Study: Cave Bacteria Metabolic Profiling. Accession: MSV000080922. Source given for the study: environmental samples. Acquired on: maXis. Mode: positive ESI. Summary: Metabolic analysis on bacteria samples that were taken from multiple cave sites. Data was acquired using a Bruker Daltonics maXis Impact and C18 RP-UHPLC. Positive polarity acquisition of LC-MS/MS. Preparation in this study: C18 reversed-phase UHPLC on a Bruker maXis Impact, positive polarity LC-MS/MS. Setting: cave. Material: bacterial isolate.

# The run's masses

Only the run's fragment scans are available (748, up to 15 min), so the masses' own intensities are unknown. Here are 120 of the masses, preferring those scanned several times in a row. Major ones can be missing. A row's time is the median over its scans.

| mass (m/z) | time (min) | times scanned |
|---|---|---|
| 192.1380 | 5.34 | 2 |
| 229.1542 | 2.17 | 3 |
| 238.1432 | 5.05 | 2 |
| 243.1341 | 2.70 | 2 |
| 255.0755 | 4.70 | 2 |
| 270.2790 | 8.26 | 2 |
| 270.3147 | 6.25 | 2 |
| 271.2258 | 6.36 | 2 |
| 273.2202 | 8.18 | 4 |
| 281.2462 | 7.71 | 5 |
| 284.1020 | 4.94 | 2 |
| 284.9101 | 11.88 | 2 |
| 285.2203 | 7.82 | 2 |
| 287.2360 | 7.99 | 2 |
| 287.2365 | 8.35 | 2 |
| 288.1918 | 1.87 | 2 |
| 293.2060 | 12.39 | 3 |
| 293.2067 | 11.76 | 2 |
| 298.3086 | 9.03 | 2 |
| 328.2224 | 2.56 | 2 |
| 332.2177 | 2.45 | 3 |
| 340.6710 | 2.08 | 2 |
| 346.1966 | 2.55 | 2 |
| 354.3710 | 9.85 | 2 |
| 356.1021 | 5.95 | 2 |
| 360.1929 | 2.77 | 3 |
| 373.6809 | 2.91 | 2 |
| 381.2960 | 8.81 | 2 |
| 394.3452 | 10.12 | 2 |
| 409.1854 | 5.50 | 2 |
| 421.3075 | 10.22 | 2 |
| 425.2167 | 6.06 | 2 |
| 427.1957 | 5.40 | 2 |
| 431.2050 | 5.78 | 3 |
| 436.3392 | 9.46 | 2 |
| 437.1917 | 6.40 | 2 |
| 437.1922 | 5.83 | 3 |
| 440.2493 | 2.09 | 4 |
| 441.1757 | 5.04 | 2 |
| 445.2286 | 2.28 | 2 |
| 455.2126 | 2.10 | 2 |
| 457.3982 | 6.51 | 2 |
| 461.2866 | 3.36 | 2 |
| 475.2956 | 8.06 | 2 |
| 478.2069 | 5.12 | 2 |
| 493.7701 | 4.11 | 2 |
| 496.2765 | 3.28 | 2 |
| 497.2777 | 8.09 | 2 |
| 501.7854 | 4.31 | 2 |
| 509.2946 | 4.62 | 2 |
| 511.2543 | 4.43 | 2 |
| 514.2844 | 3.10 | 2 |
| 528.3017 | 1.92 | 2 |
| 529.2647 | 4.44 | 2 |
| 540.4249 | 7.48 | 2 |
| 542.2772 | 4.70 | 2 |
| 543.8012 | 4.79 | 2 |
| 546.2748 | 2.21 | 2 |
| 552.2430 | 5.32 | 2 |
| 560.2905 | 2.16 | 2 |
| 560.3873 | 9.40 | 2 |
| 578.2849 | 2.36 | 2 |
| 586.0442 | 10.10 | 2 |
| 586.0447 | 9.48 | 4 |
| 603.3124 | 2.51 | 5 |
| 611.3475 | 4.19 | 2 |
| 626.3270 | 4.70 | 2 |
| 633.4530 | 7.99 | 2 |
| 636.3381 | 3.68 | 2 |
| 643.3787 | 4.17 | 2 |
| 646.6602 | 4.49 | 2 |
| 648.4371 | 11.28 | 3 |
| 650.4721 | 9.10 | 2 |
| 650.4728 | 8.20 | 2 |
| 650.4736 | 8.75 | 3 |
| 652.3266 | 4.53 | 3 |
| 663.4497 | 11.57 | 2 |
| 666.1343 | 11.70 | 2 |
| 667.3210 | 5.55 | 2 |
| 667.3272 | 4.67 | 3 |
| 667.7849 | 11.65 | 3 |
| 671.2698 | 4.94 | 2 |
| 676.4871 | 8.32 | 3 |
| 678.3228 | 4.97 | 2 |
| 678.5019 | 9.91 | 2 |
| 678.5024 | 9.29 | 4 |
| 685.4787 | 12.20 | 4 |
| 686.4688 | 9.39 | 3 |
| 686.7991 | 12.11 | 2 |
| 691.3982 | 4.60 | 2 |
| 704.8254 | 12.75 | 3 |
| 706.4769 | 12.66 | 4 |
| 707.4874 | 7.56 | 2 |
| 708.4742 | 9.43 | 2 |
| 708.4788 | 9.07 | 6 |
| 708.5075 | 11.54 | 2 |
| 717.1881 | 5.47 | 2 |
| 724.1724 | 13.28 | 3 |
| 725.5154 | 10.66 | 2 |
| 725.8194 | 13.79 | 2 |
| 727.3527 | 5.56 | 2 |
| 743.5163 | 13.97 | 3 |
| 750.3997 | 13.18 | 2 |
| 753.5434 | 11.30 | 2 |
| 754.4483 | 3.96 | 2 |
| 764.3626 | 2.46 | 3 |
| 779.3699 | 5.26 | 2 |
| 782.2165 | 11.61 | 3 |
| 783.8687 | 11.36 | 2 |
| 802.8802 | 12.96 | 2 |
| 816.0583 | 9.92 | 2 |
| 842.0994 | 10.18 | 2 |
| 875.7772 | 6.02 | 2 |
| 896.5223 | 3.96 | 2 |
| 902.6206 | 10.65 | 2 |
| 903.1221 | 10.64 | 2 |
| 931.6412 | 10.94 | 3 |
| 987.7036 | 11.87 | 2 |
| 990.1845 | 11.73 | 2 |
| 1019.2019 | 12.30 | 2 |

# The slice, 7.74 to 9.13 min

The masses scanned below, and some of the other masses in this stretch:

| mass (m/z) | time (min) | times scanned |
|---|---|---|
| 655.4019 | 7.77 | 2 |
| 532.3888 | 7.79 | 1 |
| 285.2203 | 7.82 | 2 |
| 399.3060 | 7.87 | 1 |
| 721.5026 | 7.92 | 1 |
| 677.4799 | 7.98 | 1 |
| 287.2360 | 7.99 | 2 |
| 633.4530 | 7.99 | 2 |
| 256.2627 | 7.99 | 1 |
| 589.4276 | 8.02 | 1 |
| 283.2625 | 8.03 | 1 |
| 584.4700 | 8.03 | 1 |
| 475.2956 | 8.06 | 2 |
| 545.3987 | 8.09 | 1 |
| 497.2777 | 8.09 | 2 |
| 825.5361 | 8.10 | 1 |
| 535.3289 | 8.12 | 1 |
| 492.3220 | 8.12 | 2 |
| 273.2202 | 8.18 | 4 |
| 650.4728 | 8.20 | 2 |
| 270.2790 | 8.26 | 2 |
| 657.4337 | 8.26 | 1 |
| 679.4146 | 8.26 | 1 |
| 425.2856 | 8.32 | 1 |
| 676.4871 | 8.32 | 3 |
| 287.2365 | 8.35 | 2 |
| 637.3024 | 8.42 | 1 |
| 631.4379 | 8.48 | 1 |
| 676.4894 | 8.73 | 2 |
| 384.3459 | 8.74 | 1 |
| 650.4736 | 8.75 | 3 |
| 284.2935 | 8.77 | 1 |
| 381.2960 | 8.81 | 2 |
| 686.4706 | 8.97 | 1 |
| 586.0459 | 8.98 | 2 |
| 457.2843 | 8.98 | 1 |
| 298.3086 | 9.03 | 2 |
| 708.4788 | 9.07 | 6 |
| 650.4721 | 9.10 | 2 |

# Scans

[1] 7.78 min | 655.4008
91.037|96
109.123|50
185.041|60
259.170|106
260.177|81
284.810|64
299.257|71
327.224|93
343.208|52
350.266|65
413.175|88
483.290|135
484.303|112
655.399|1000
Low-mass fragments fit 91.037 C3H7O3+.

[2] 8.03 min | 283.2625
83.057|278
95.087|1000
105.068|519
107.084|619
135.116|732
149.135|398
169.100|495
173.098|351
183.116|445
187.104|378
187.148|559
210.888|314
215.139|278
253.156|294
Ion formula probably C18H35O2+. Much of the strong signal is not assigned to this ion.

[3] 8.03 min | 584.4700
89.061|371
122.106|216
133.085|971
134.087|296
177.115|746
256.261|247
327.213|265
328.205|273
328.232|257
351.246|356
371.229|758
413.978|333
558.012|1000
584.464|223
Ion formula probably C30H66NO9+. A better scan would help confirm this.

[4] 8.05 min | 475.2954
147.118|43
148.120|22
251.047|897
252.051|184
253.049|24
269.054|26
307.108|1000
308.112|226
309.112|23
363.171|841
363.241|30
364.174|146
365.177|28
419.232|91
Ion C28H44O4P+, likely [M+H]+ of C28H43O4P; structure open. (p = 0.89). Likely class: Organic phosphoric acids and derivatives.
Assigned peaks:
m/z 419.232 C24H36O4P+
m/z 363.171 C20H28O4P+
m/z 307.108 C16H20O4P+
m/z 147.118 C11H15+

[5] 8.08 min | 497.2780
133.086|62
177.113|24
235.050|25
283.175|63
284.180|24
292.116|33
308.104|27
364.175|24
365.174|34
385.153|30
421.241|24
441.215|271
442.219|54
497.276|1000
Comes out with scan 4, and together they fit one molecule, C28H43O4P, as [M+H]+ there and [M+Na]+ here. Tentatively bis(2,4-ditert-butylphenyl) hydrogen phosphate, CC(C)(C)c1ccc(OP(=O)(O)Oc2ccc(C(C)(C)C)cc2C(C)(C)C)c(C(C)(C)C)c1 (C28H43O4P, [M+Na]+). (p = 0.54). Likely class: Organic phosphoric acids and derivatives. Another ion of the same compound would help confirm this.
Assigned peaks:
m/z 497.276 precursor
m/z 441.215 C24H35NaO4P+
m/z 385.153 C20H27NaO4P+

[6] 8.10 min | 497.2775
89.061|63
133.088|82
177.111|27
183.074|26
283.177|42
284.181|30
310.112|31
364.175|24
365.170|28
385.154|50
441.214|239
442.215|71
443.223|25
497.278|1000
Appears at about the same time as scan 4, and the two masses fit one molecule, C28H43O4P, as [M+H]+ there and [M+Na]+ here. Tentatively bis(2,4-ditert-butylphenyl) hydrogen phosphate, CC(C)(C)c1ccc(OP(=O)(O)Oc2ccc(C(C)(C)C)cc2C(C)(C)C)c(C(C)(C)C)c1 (C28H43O4P, [M+Na]+). (p = 0.54). Likely class: Organic phosphoric acids and derivatives. Another ion of the same compound would help confirm this.
Assigned peaks:
m/z 497.278 precursor
m/z 441.214 C24H35NaO4P+
m/z 385.154 C20H27NaO4P+

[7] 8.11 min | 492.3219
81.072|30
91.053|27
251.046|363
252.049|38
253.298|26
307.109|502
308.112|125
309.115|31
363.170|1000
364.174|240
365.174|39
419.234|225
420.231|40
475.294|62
Appears at about the same time as scan 5, and together they fit one molecule, C28H43O4P, as [M+Na]+ there and [M+NH4]+ here. Tentatively bis(2,4-ditert-butylphenyl) hydrogen phosphate, CC(C)(C)c1ccc(OP(=O)(O)Oc2ccc(C(C)(C)C)cc2C(C)(C)C)c(C(C)(C)C)c1 (C28H43O4P, [M+NH4]+). (p = 0.61). Likely class: Organic phosphoric acids and derivatives.
Chance of each structure for C28H43O4P [M+NH4]+:
bis(2,4-ditert-butylphenyl) hydrogen phosphate, CC(C)(C)c1ccc(OP(=O)(O)Oc2ccc(C(C)(C)C)cc2C(C)(C)C)c(C(C)(C)C)c1: 0.61
bis(2,6-ditert-butylphenyl) hydrogen phosphate, CC(C)(C)c1cccc(C(C)(C)C)c1OP(=O)(O)Oc1c(C(C)(C)C)cccc1C(C)(C)C: 0.04
bis(3,5-ditert-butylphenyl) hydrogen phosphate, CC(C)(C)c1cc(OP(=O)(O)Oc2cc(C(C)(C)C)cc(C(C)(C)C)c2)cc(C(C)(C)C)c1: 0.03
none of these: 0.32
Assigned peaks:
m/z 475.294 C28H44O4P+
m/z 419.234 C24H36O4P+
m/z 363.170 C20H28O4P+
m/z 307.109 C16H20O4P+
m/z 251.046 C12H12O4P+

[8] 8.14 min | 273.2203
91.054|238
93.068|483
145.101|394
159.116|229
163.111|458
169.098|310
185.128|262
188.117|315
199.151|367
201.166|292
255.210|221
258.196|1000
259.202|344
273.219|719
Ion formula probably C19H29O+.

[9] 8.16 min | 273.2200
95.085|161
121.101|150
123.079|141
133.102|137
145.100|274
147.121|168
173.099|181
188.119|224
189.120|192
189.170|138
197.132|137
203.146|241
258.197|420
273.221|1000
Ion formula probably C19H29O+.

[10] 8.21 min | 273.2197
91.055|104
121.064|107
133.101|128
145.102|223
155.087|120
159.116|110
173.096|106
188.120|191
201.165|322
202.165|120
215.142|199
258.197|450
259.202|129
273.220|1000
Ion C19H29O+, likely [M+H]+ of C19H28O; structure open. A better scan would help confirm this. (p = 0.82).
Assigned peaks:
m/z 273.220 precursor
m/z 215.142 C15H19O+
m/z 201.165 C15H21+
m/z 173.096 C12H13O+
m/z 159.116 C12H15+
m/z 145.102 C11H13+
m/z 133.101 C10H13+
m/z 121.064 C8H9O+
m/z 91.055 C7H7+

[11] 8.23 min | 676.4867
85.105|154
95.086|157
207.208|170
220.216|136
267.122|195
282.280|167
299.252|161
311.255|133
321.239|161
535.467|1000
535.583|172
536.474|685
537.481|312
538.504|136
Ion formula probably C36H71NO8P+. (p = 0.85). Likely class: Glycerophospholipids.
Assigned peaks:
m/z 321.239 C20H33O3+
m/z 311.255 C19H35O3+
m/z 282.280 C18H36NO+
m/z 267.122 C14H19O5+
m/z 207.208 C15H27+
m/z 95.086 C7H11+

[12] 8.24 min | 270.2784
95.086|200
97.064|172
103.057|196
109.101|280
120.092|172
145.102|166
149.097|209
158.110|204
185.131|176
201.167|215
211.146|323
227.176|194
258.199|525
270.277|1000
Ion formula probably C17H36NO+. A better scan would help confirm this. Much of the strong signal is not assigned to this ion.

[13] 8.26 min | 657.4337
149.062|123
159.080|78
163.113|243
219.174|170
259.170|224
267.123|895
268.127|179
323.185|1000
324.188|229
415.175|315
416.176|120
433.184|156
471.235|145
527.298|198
Tentatively CC(C)(C)c1cc(CCC(=O)OCC(CO)(CO)COC(=O)CCc2cc(C(C)(C)C)c(O)c(C(C)(C)C)c2)cc(C(C)(C)C)c1O (C39H60O8, [M+H]+). (p = 0.64). Likely class: Benzene and substituted derivatives.
Chance of each structure for C39H60O8 [M+H]+:
CC(C)(C)c1cc(CCC(=O)OCC(CO)(CO)COC(=O)CCc2cc(C(C)(C)C)c(O)c(C(C)(C)C)c2)cc(C(C)(C)C)c1O: 0.64
CC(C)(C)c1cc(CCC(=O)OCC(C)(COC(=O)CCc2cc(C(C)(C)C)c(O)c(C(C)(C)C)c2)C(O)O)cc(C(C)(C)C)c1O: 0.07
none of these: 0.29
Assigned peaks:
m/z 527.298 C31H43O7+
m/z 471.235 C27H35O7+
m/z 433.184 C23H29O8+
m/z 415.175 C23H27O7+
m/z 323.185 C18H27O5+
m/z 267.123 C14H19O5+
m/z 259.170 C17H23O2+
m/z 219.174 C15H23O+
m/z 163.113 C11H15O+
m/z 159.080 C11H11O+

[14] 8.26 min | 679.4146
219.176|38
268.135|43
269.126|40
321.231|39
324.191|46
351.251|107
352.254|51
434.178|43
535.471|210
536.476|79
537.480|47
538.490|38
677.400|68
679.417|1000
Elutes with scan 13, and together they fit one molecule, C39H60O8, as [M+H]+ there and [M+Na]+ here. That would make the ion C39H60NaO8+.

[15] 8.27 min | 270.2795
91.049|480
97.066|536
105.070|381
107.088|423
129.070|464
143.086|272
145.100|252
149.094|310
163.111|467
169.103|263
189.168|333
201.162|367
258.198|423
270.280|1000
Ion formula C17H36NO+; adduct and structure open. A better scan would help confirm this. Much of the strong signal is not assigned to this ion.

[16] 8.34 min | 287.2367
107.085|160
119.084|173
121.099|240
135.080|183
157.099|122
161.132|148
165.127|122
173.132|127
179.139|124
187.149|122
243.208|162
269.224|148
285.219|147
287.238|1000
Ion formula C20H31O+; adduct and structure open. (p = 1.00).
Assigned peaks:
m/z 287.238 precursor
m/z 269.224 C20H29+
m/z 187.149 C14H19+
m/z 173.132 C13H17+
m/z 165.127 C11H17O+
m/z 161.132 C12H17+
m/z 135.080 C9H11O+
m/z 119.084 C9H11+
m/z 107.085 C8H11+

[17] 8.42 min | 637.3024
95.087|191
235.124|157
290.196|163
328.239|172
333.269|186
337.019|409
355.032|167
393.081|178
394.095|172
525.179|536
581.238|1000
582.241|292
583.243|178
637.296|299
Losses from the precursor: C4H8 to 581.238. Low-mass fragments fit 95.087 C7H11+.

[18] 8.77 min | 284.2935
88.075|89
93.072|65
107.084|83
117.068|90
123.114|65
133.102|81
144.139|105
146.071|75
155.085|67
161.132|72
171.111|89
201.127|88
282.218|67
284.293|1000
Ion formula probably C18H38NO+. A better scan would help confirm this.

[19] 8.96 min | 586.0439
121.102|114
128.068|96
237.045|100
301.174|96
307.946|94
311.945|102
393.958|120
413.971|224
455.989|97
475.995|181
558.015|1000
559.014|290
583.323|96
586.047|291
Losses from the precursor: C2H4 to 558.015. Low-mass fragments fit 121.102 C9H13+.

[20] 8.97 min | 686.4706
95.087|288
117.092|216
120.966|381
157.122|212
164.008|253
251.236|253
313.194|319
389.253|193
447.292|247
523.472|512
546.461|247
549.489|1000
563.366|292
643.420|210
Ion formula probably C35H70NNaO8P+. (p = 0.87). Likely class: Glycerophospholipids. A better scan would help confirm this.
Assigned peaks:
m/z 549.489 C33H66NaO4+
m/z 546.461 C31H65NO4P+
m/z 164.008 C2H8NNaO4P+
m/z 157.122 C9H17O2+
m/z 117.092 C6H13O2+
m/z 95.087 C7H11+

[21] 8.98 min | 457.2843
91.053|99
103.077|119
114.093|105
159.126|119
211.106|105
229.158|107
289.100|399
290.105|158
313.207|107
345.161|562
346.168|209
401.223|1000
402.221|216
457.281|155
Losses from the precursor: C4H8 to 401.223. Low-mass fragments fit 114.093 C6H12NO+, 103.077 C5H11O2+.

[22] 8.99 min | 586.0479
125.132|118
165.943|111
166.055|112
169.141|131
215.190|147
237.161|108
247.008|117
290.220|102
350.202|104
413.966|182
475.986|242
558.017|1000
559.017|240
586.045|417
Losses from the precursor: C2H4 to 558.017. Low-mass fragments fit 125.132 C9H17+.

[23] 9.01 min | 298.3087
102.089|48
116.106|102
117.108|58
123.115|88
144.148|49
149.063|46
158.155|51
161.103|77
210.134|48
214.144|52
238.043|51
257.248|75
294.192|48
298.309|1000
Ion formula probably C19H40NO+.

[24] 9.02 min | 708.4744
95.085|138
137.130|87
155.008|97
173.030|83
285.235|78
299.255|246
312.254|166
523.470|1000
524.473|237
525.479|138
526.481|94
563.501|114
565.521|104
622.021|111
A weak lead: PS 30:0, C36H70NO10P, [M+H]+. (p = 0.57).
Assigned peaks:
m/z 312.254 C18H34NO3+
m/z 299.255 C18H35O3+
m/z 95.085 C7H11+

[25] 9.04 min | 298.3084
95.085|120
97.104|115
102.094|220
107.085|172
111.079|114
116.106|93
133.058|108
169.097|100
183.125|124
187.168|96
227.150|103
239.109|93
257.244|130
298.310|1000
Ion formula probably C19H40NO+. A better scan would help confirm this.

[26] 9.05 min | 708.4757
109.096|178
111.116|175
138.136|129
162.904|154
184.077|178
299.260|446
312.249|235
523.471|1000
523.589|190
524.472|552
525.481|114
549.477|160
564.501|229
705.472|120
A weak lead: PS 30:0, C36H70NO10P, [M+H]+. (p = 0.57).
Assigned peaks:
m/z 564.501 C35H66NO4+
m/z 523.471 C33H63O4+
m/z 299.260 C18H35O3+
m/z 184.077 C12H10NO+
m/z 111.116 C8H15+

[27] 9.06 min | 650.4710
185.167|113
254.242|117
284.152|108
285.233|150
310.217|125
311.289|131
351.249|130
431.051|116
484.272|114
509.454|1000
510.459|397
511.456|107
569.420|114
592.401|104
Ion formula probably C34H69NO8P+. (p = 0.74). Likely class: Glycerophospholipids.
Assigned peaks:
m/z 592.401 C30H59NO8P+
m/z 569.420 C29H62O8P+
m/z 509.454 C32H61O4+
m/z 284.152 C14H22NO5+

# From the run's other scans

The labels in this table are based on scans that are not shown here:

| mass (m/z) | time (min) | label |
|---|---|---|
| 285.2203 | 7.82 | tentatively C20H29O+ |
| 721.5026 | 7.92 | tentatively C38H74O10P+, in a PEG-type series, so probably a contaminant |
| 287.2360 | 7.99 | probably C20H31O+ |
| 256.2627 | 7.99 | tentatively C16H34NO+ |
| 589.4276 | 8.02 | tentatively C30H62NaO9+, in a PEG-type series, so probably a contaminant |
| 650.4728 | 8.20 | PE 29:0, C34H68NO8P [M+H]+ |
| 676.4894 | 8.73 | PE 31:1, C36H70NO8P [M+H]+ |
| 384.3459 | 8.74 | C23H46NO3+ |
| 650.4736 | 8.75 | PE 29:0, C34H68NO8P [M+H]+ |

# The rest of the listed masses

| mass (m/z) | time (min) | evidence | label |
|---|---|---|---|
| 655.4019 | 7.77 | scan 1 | not assigned |
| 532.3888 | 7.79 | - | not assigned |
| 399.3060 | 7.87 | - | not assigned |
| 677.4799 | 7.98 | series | probably an ethoxylated polymer, in a series 44.026 Da apart in neutral mass |
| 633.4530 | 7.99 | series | probably an ethoxylated polymer, in a series 44.026 Da apart in neutral mass |
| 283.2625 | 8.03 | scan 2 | tentatively C18H35O2+ (the spectrum may be mixed) |
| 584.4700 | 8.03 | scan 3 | tentatively C30H66NO9+ |
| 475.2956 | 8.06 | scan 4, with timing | probably [M+H]+ of the molecule that gives 492.3220 (C28H43O4P), usually a lab contaminant |
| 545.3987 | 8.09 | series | probably an ethoxylated polymer, in a series 44.026 Da apart in neutral mass |
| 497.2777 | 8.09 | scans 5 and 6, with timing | probably [M+Na]+ of the molecule that gives 492.3220 (C28H43O4P), usually a lab contaminant |
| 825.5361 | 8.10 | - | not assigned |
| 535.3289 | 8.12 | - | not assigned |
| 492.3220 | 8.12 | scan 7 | tentatively bis(2,4-ditert-butylphenyl) hydrogen phosphate, C28H43O4P [M+NH4]+, usually a lab contaminant |
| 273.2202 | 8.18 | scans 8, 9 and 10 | probably C19H28O [M+H]+ |
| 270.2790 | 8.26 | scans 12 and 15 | tentatively C17H36NO+ (the spectrum may be mixed) |
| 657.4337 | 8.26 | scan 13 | tentatively CC(C)(C)c1cc(CCC(=O)OCC(CO)(CO)COC(=O)CCc2cc(C(C)(C)C)c(O)c(C(C)(C)C)c2)cc(C(C)(C)C)c1O, C39H60O8 [M+H]+, usually a lab contaminant |
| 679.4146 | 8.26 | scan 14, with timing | probably [M+Na]+ of the molecule that gives 657.4337 (C39H60O8), usually a lab contaminant |
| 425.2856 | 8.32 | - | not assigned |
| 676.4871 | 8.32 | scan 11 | tentatively C36H71NO8P+ |
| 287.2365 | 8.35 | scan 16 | C20H31O+ |
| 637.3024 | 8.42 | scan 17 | not assigned |
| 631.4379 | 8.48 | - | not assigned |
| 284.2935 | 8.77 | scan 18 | tentatively C18H38NO+ |
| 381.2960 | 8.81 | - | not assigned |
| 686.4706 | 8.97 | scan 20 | tentatively C35H70NNaO8P+ |
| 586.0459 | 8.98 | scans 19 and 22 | not assigned |
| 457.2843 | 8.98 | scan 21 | not assigned |
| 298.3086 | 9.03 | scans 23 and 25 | tentatively C19H40NO+ |
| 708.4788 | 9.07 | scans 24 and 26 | tentatively PS 30:0, C36H70NO10P [M+H]+ |
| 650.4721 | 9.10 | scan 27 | tentatively C34H69NO8P+ |

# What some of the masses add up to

- At 8.12 min, 3 masses probably come from one molecule, tentatively bis(2,4-ditert-butylphenyl) hydrogen phosphate (C28H43O4P), usually a lab contaminant: 492.3220 [M+NH4]+, 475.2956 [M+H]+ and 497.2777 [M+Na]+.
- At 8.26 min, 2 masses probably come from one molecule, tentatively CC(C)(C)c1cc(CCC(=O)OCC(CO)(CO)COC(=O)CCc2cc(C(C)(C)C)c(O)c(C(C)(C)C)c2)cc(C(C)(C)C)c1O (C39H60O8), usually a lab contaminant: 657.4337 [M+H]+ and 679.4146 [M+Na]+.